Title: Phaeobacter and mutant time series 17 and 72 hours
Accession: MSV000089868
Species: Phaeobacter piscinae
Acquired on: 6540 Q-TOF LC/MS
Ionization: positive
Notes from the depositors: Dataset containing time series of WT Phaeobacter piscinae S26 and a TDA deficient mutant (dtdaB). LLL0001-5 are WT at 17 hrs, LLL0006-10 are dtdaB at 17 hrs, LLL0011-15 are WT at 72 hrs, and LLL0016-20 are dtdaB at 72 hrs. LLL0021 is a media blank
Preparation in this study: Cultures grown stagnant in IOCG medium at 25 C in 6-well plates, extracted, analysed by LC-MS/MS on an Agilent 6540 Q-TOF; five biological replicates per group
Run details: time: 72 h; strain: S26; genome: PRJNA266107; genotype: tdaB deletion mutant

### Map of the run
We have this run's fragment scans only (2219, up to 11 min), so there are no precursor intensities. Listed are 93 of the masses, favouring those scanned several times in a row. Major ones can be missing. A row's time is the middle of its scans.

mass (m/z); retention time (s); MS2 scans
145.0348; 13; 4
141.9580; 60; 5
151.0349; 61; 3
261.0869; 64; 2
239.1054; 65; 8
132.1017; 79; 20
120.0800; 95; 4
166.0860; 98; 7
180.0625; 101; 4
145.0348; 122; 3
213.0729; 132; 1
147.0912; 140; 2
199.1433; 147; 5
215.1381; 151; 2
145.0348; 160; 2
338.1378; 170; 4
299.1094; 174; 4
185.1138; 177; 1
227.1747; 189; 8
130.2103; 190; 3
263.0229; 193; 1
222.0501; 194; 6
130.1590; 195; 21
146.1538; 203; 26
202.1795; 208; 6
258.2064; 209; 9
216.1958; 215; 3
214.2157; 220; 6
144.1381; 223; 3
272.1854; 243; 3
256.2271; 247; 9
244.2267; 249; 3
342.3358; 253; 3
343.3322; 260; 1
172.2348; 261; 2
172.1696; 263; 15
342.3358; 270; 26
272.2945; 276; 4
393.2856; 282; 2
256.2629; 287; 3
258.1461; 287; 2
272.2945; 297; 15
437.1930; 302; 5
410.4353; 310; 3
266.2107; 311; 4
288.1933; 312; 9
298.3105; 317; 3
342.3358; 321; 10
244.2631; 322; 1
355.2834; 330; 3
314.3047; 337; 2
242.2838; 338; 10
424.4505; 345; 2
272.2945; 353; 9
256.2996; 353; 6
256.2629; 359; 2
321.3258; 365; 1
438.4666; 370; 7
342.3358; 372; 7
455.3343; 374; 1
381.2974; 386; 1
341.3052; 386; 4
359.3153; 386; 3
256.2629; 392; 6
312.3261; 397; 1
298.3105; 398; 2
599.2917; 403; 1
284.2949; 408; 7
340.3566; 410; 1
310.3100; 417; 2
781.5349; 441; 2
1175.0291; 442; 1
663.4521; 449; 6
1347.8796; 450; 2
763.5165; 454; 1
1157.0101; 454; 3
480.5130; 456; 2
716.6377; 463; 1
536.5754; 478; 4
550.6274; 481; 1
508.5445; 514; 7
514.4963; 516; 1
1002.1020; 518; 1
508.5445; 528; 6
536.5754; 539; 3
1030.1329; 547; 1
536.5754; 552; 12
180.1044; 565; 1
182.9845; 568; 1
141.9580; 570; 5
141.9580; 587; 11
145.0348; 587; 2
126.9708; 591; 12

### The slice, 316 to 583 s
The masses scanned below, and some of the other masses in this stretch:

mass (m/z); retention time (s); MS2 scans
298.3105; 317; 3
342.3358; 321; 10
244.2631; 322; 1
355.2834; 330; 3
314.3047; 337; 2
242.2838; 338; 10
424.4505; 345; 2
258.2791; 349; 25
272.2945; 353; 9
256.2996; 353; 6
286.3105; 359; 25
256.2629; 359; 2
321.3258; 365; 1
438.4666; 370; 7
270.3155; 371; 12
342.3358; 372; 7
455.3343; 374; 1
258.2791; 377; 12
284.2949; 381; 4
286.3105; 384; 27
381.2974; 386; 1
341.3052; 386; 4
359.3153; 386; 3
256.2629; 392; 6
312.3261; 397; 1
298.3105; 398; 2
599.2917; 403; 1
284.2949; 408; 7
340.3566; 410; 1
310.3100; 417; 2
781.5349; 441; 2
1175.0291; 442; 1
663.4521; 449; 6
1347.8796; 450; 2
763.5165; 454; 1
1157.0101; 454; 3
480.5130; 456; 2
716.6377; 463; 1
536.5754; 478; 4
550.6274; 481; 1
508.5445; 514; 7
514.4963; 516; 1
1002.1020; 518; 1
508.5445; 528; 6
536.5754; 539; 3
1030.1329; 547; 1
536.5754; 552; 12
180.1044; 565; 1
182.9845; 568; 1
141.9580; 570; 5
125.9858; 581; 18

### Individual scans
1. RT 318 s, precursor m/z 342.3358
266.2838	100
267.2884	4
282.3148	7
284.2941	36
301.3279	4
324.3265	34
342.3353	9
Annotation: Ion C21H44NO2+, likely [M+H]+ of C21H43NO2; structure open. Estimated probability 0.96.
Peak assignments:
266.2838 C18H36N+
282.3148 C19H40N+
284.2941 C18H38NO+
324.3265 C21H42NO+
342.3353 C21H44NO2+ (precursor)

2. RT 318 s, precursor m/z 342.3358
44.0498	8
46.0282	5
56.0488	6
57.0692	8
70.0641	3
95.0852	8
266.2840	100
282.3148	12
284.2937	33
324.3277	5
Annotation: Ion C21H44NO2+, likely [M+H]+ of C21H43NO2; structure open. Estimated probability 0.95.
Peak assignments:
44.0498 C2H6N+
46.0282 CH4NO+
56.0488 C3H6N+
57.0692 C4H9+
95.0852 C7H11+
266.2840 C18H36N+
282.3148 C19H40N+
284.2937 C18H38NO+
324.3277 C21H42NO+

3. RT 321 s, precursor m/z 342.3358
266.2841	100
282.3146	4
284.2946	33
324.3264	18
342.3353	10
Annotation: Ion C21H44NO2+, likely [M+H]+ of C21H43NO2; structure open. Estimated probability 0.96.
Peak assignments:
266.2841 C18H36N+
282.3146 C19H40N+
284.2946 C18H38NO+
324.3264 C21H42NO+
342.3353 C21H44NO2+ (precursor)

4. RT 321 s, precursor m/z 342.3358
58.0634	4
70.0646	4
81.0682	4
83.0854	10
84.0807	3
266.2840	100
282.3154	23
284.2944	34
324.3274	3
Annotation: Ion C21H44NO2+, likely [M+H]+ of C21H43NO2; structure open. Estimated probability 0.95.
Peak assignments:
83.0854 C6H11+
266.2840 C18H36N+
282.3154 C19H40N+
284.2944 C18H38NO+

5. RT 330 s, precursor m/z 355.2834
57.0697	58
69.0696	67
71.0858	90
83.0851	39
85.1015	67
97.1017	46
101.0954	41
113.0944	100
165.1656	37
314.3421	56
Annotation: Ion formula probably C21H39O4+. Estimated probability 0.59.
Peak assignments:
57.0697 C4H9+
69.0696 C5H9+
71.0858 C5H11+
83.0851 C6H11+
85.1015 C6H13+
97.1017 C7H13+
101.0954 C6H13O+

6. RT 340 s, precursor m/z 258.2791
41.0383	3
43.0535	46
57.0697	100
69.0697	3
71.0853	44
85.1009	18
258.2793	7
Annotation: Ion formula probably C16H36NO+. Estimated probability 0.83.
Peak assignments:
43.0535 C3H7+
57.0697 C4H9+
71.0853 C5H11+
85.1009 C6H13+
258.2793 C16H36NO+ (precursor)

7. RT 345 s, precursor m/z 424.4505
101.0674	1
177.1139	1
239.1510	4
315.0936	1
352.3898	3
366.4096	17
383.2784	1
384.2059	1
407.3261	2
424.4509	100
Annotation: Ion formula probably C28H58NO+. Estimated probability 0.61.
Peak assignments:
366.4096 C25H52N+
424.4509 C28H58NO+ (precursor)
Ranked candidates for C28H57NO [M+H]+:
N-tetradecyltetradecanamide, CCCCCCCCCCCCCCNC(=O)CCCCCCCCCCCCC (0.10)
12-(hexadecylamino)dodecan-2-one, CCCCCCCCCCCCCCCCNCCCCCCCCCCC(C)=O (0.04)
N-dodecylhexadecanamide, CCCCCCCCCCCCCCCC(=O)NCCCCCCCCCCCC (0.03)
something else (0.83)

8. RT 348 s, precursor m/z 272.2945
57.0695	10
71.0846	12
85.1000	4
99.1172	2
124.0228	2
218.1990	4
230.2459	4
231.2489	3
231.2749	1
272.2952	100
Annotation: Composition C17H38NO+; not identified further. Estimated probability 1.00.
Peak assignments:
57.0695 C4H9+
71.0846 C5H11+
85.1000 C6H13+
99.1172 C7H15+
230.2459 C14H32NO+
272.2952 C17H38NO+ (precursor)

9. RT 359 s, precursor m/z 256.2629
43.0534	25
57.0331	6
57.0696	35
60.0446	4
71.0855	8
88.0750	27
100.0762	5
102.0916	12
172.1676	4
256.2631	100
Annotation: Ion C16H34NO+, likely [M+H]+ of C16H33NO; structure open. Estimated probability 0.93.
Peak assignments:
43.0534 C3H7+
57.0331 C3H5O+
57.0696 C4H9+
60.0446 C2H6NO+
71.0855 C5H11+
88.0750 C4H10NO+
100.0762 C5H10NO+
102.0916 C5H12NO+
256.2631 C16H34NO+ (precursor)

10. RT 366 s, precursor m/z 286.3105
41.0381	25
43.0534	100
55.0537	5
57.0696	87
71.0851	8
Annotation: Composition C18H40NO+; not identified further. Estimated probability 0.93.
Peak assignments:
41.0381 C3H5+
43.0534 C3H7+
55.0537 C4H7+
57.0696 C4H9+
71.0851 C5H11+

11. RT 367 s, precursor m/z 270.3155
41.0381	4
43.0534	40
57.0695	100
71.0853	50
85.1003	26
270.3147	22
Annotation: Composition C18H40N+; not identified further. Estimated probability 1.00. Likely class: Organonitrogen compounds.
Peak assignments:
43.0534 C3H7+
57.0695 C4H9+
71.0853 C5H11+
85.1003 C6H13+
270.3147 C18H40N+ (precursor)

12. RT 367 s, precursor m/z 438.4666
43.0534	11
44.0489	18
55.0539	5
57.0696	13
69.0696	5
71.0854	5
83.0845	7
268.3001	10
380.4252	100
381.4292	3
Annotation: Composition C29H60NO+; not identified further. Estimated probability 0.99.
Peak assignments:
43.0534 C3H7+
44.0489 C2H6N+
55.0539 C4H7+
57.0696 C4H9+
69.0696 C5H9+
71.0854 C5H11+
83.0845 C6H11+
268.3001 C18H38N+
380.4252 C26H54N+

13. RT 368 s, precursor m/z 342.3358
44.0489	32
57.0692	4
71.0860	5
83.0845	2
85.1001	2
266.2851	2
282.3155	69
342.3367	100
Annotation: Ion C21H44NO2+, likely [M+H]+ of C21H43NO2; structure open. Estimated probability 0.99. Likely class: Carboxylic acids and derivatives.
Peak assignments:
44.0489 C2H6N+
57.0692 C4H9+
71.0860 C5H11+
282.3155 C19H40N+
342.3367 C21H44NO2+ (precursor)
Ranked candidates for C21H43NO2 [M+H]+:
3-(octadecylamino)propanoic acid, CCCCCCCCCCCCCCCCCCNCCC(=O)O (0.41)
something else (0.59)

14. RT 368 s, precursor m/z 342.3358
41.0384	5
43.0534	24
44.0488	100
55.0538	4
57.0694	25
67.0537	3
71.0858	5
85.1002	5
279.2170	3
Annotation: Ion C21H44NO2+, likely [M+H]+ of C21H43NO2; structure open. Estimated probability 0.95.
Peak assignments:
41.0384 C3H5+
43.0534 C3H7+
44.0488 C2H6N+
55.0538 C4H7+
57.0694 C4H9+
71.0858 C5H11+
85.1002 C6H13+

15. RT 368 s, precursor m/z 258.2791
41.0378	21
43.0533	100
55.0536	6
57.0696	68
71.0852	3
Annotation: Composition C16H36NO+; not identified further. Estimated probability 0.96.
Peak assignments:
41.0378 C3H5+
43.0533 C3H7+
55.0536 C4H7+
57.0696 C4H9+

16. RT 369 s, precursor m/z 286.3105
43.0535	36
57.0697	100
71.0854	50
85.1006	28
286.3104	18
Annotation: Composition C18H40NO+; not identified further. Estimated probability 1.00.
Peak assignments:
43.0535 C3H7+
57.0697 C4H9+
71.0854 C5H11+
85.1006 C6H13+
286.3104 C18H40NO+ (precursor)

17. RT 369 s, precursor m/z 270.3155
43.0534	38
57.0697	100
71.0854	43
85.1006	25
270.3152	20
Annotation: Composition C18H40N+; not identified further. Estimated probability 1.00. Likely class: Organonitrogen compounds.
Peak assignments:
43.0534 C3H7+
57.0697 C4H9+
71.0854 C5H11+
85.1006 C6H13+
270.3152 C18H40N+ (precursor)

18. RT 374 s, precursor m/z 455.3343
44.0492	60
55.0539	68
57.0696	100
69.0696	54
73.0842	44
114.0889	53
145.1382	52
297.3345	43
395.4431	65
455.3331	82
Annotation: Low-mass fragments fit 69.0696 C5H9+, 57.0696 C4H9+, 55.0539 C4H7+, 44.0492 C2H6N+. No formula scored well. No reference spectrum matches.

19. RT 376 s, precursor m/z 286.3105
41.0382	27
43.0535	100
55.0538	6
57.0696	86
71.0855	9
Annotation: Composition C18H40NO+; not identified further. Estimated probability 0.93.
Peak assignments:
41.0382 C3H5+
43.0535 C3H7+
55.0538 C4H7+
57.0696 C4H9+
71.0855 C5H11+

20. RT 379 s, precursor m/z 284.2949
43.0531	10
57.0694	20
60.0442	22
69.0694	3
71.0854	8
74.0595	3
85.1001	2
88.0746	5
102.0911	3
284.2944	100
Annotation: [M+H]+ of C18H37NO; a weak lead is N-hexadecylacetamide, CCCCCCCCCCCCCCCCNC(C)=O or something close to it. Estimated probability 0.62.
Peak assignments:
43.0531 C3H7+
57.0694 C4H9+
60.0442 C2H6NO+
69.0694 C5H9+
71.0854 C5H11+
74.0595 C3H8NO+
85.1001 C6H13+
88.0746 C4H10NO+
102.0911 C5H12NO+
284.2944 C18H38NO+ (precursor)

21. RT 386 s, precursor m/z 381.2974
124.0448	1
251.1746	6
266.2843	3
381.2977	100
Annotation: Composition C21H42NaO4+; not identified further. Another ion of the same compound would help confirm this.

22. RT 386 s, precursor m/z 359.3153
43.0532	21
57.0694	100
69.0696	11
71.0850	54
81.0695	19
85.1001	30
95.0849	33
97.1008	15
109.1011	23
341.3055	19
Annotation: Lipid MG 18:0 (C21H42O4, [M+H]+), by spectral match. Branching and the place of the chain on the backbone are not determined. Class: monoacylglycerol.
Peak assignments:
57.0694 C4H9+
69.0696 C5H9+
71.0850 C5H11+
81.0695 C6H9+
85.1001 C6H13+
95.0849 C7H11+
97.1008 C7H13+
109.1011 C8H13+
341.3055 C21H41O3+

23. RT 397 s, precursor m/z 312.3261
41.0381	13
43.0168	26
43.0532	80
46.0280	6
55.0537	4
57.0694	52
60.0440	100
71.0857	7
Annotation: Ion C20H42NO+, likely [M+H]+ of C20H41NO; structure open. Estimated probability 0.79.
Peak assignments:
41.0381 C3H5+
43.0168 C2H3O+
43.0532 C3H7+
46.0280 CH4NO+
55.0537 C4H7+
57.0694 C4H9+
60.0440 C2H6NO+
71.0857 C5H11+
Ranked candidates for C20H41NO [M+H]+:
N-octadecylacetamide, CCCCCCCCCCCCCCCCCCNC(C)=O (0.19)
something else (0.81)

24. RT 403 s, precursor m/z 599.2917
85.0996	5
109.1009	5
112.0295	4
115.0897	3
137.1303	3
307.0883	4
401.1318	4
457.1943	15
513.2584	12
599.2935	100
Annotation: Low-mass fragments fit 109.1009 C8H13+. Tentative formulas, best first: C30H44N2NaO9+, score 0.10. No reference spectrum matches.

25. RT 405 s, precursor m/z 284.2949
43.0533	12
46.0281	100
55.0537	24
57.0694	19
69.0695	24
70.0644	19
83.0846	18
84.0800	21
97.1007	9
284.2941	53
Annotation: Ion formula probably C18H38NO+. This scan alone may not settle the call. Estimated probability 0.82.
Peak assignments:
43.0533 C3H7+
46.0281 CH4NO+
55.0537 C4H7+
57.0694 C4H9+
69.0695 C5H9+
70.0644 C4H8N+
83.0846 C6H11+
84.0800 C5H10N+
97.1007 C7H13+
284.2941 C18H38NO+ (precursor)
Ranked candidates for C18H37NO [M+H]+:
Dodecanamide, N-hexyl-, CCCCCCCCCCCC(=O)NCCCCCC (0.26)
N-hexadecylacetamide, CCCCCCCCCCCCCCCCNC(C)=O (0.03)
something else (0.71)

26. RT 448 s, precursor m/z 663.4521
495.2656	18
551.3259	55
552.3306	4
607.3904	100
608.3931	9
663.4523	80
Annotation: [M+H]+ of C42H63O4P. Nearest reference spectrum Tris(2,4-di-tert-butylphenyl)phosphate, CC(C)(C)c1ccc(OP(=O)(Oc2ccc(C(C)(C)C)cc2C(C)(C)C)Oc2ccc(C(C)(C)C)cc2C(C)(C)C)c(C(C)(C)C)c1; the fit is partial, so an isomer is as likely. Belongs to Organic phosphoric acids and derivatives.
Peak assignments:
495.2656 C30H40O4P+
551.3259 C34H48O4P+
607.3904 C38H56O4P+
663.4523 C42H64O4P+ (precursor)

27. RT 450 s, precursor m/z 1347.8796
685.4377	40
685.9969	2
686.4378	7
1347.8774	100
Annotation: Comes out with scan 26, and together they fit one molecule, C42H63O4P, as [M+H]+ there and [2M+Na]+ here. That would make the ion C84H126NaO8P2+.

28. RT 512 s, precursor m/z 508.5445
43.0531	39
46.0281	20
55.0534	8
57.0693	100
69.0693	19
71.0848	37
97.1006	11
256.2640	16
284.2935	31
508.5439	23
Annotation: Ion C34H70NO+, likely [M+H]+ of C34H69NO; structure open. Estimated probability 0.82.
Peak assignments:
43.0531 C3H7+
46.0281 CH4NO+
55.0534 C4H7+
57.0693 C4H9+
69.0693 C5H9+
71.0848 C5H11+
97.1006 C7H13+
256.2640 C16H34NO+
284.2935 C18H38NO+
508.5439 C34H70NO+ (precursor)

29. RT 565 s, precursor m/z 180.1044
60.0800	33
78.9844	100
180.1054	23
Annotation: Ion formula probably C7H18NO2S+. This scan alone may not settle the call. Estimated probability 0.74.
Peak assignments:
60.0800 C3H10N+
78.9844 CH3O2S+
180.1054 C7H18NO2S+ (precursor)

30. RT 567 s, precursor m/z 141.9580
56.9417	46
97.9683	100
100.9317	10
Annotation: Reads as inorganic or metal-containing ion. Estimated probability 0.80.

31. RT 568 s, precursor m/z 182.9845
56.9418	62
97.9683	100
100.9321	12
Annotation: Reads as iron adduct ion (FeC5H7N2O2+). Estimated probability 0.81.

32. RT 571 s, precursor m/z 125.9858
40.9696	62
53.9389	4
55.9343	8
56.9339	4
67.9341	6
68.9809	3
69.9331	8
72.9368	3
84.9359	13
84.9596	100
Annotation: Reads as inorganic or metal-containing ion. Estimated probability 0.80.

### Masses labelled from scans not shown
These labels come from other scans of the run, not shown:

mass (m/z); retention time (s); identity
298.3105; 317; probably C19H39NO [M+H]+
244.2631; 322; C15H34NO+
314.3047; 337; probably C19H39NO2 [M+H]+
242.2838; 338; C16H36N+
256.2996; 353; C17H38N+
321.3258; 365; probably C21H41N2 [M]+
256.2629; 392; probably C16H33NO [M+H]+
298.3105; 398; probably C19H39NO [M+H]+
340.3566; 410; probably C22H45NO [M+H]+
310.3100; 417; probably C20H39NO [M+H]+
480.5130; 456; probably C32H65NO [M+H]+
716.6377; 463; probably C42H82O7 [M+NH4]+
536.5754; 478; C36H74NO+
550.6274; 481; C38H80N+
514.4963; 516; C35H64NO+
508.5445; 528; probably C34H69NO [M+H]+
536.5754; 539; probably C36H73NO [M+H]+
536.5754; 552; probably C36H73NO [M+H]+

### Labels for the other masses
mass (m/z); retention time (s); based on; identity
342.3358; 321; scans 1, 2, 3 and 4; probably C21H43NO2 [M+H]+
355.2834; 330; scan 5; tentatively C21H39O4+
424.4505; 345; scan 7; tentatively C28H58NO+
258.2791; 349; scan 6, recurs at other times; tentatively C16H36NO+ (perhaps background, or a peak's tail)
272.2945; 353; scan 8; C17H38NO+
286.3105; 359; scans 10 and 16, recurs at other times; C18H40NO+ (perhaps background, or a peak's tail)
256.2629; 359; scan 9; probably C16H33NO [M+H]+
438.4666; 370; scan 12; C29H60NO+
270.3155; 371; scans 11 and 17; C18H40N+
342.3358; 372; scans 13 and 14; probably C21H43NO2 [M+H]+
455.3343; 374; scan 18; not assigned
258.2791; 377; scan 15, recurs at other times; C16H36NO+ (perhaps background, or a peak's tail)
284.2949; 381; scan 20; tentatively N-hexadecylacetamide or an isomer, C18H37NO [M+H]+
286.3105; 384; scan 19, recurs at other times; C18H40NO+ (perhaps background, or a peak's tail)
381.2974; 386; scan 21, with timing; probably [M+Na]+ of the molecule that gives 359.3153 (putatively MG 18:0)
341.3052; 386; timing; probably [M+H-H2O]+ of the molecule that gives 359.3153 (putatively MG 18:0)
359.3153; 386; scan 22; putatively MG 18:0, C21H42O4 [M+H]+
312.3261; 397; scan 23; probably C20H41NO [M+H]+
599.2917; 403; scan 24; not assigned
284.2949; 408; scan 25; tentatively C18H38NO+
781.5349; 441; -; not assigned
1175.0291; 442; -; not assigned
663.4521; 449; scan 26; tentatively Tris(2,4-di-tert-butylphenyl)phosphate or an isomer, C42H63O4P [M+H]+, usually a lab contaminant
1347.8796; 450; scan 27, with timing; probably [2M+Na]+ of the molecule that gives 663.4521 (tentatively Tris(2,4-di-tert-butylphenyl)phosphate or an isomer), usually a lab contaminant
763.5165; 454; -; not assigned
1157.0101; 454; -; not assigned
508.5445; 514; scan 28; probably C34H69NO [M+H]+
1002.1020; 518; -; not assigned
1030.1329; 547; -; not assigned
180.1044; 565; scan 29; tentatively C7H18NO2S+
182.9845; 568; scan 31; probably an iron adduct ion
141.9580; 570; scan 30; probably an inorganic or metal-containing ion
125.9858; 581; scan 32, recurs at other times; probably an inorganic or metal-containing ion (perhaps background, or a peak's tail)

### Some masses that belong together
- At 386 s, 3 masses probably come from one molecule, putatively MG 18:0 (C21H42O4): 359.3153 [M+H]+, 381.2974 [M+Na]+ and 341.3052 [M+H-H2O]+.
- At 449 s, 2 masses probably come from one molecule, tentatively Tris(2,4-di-tert-butylphenyl)phosphate or an isomer (C42H63O4P), usually a lab contaminant: 663.4521 [M+H]+ and 1347.8796 [2M+Na]+.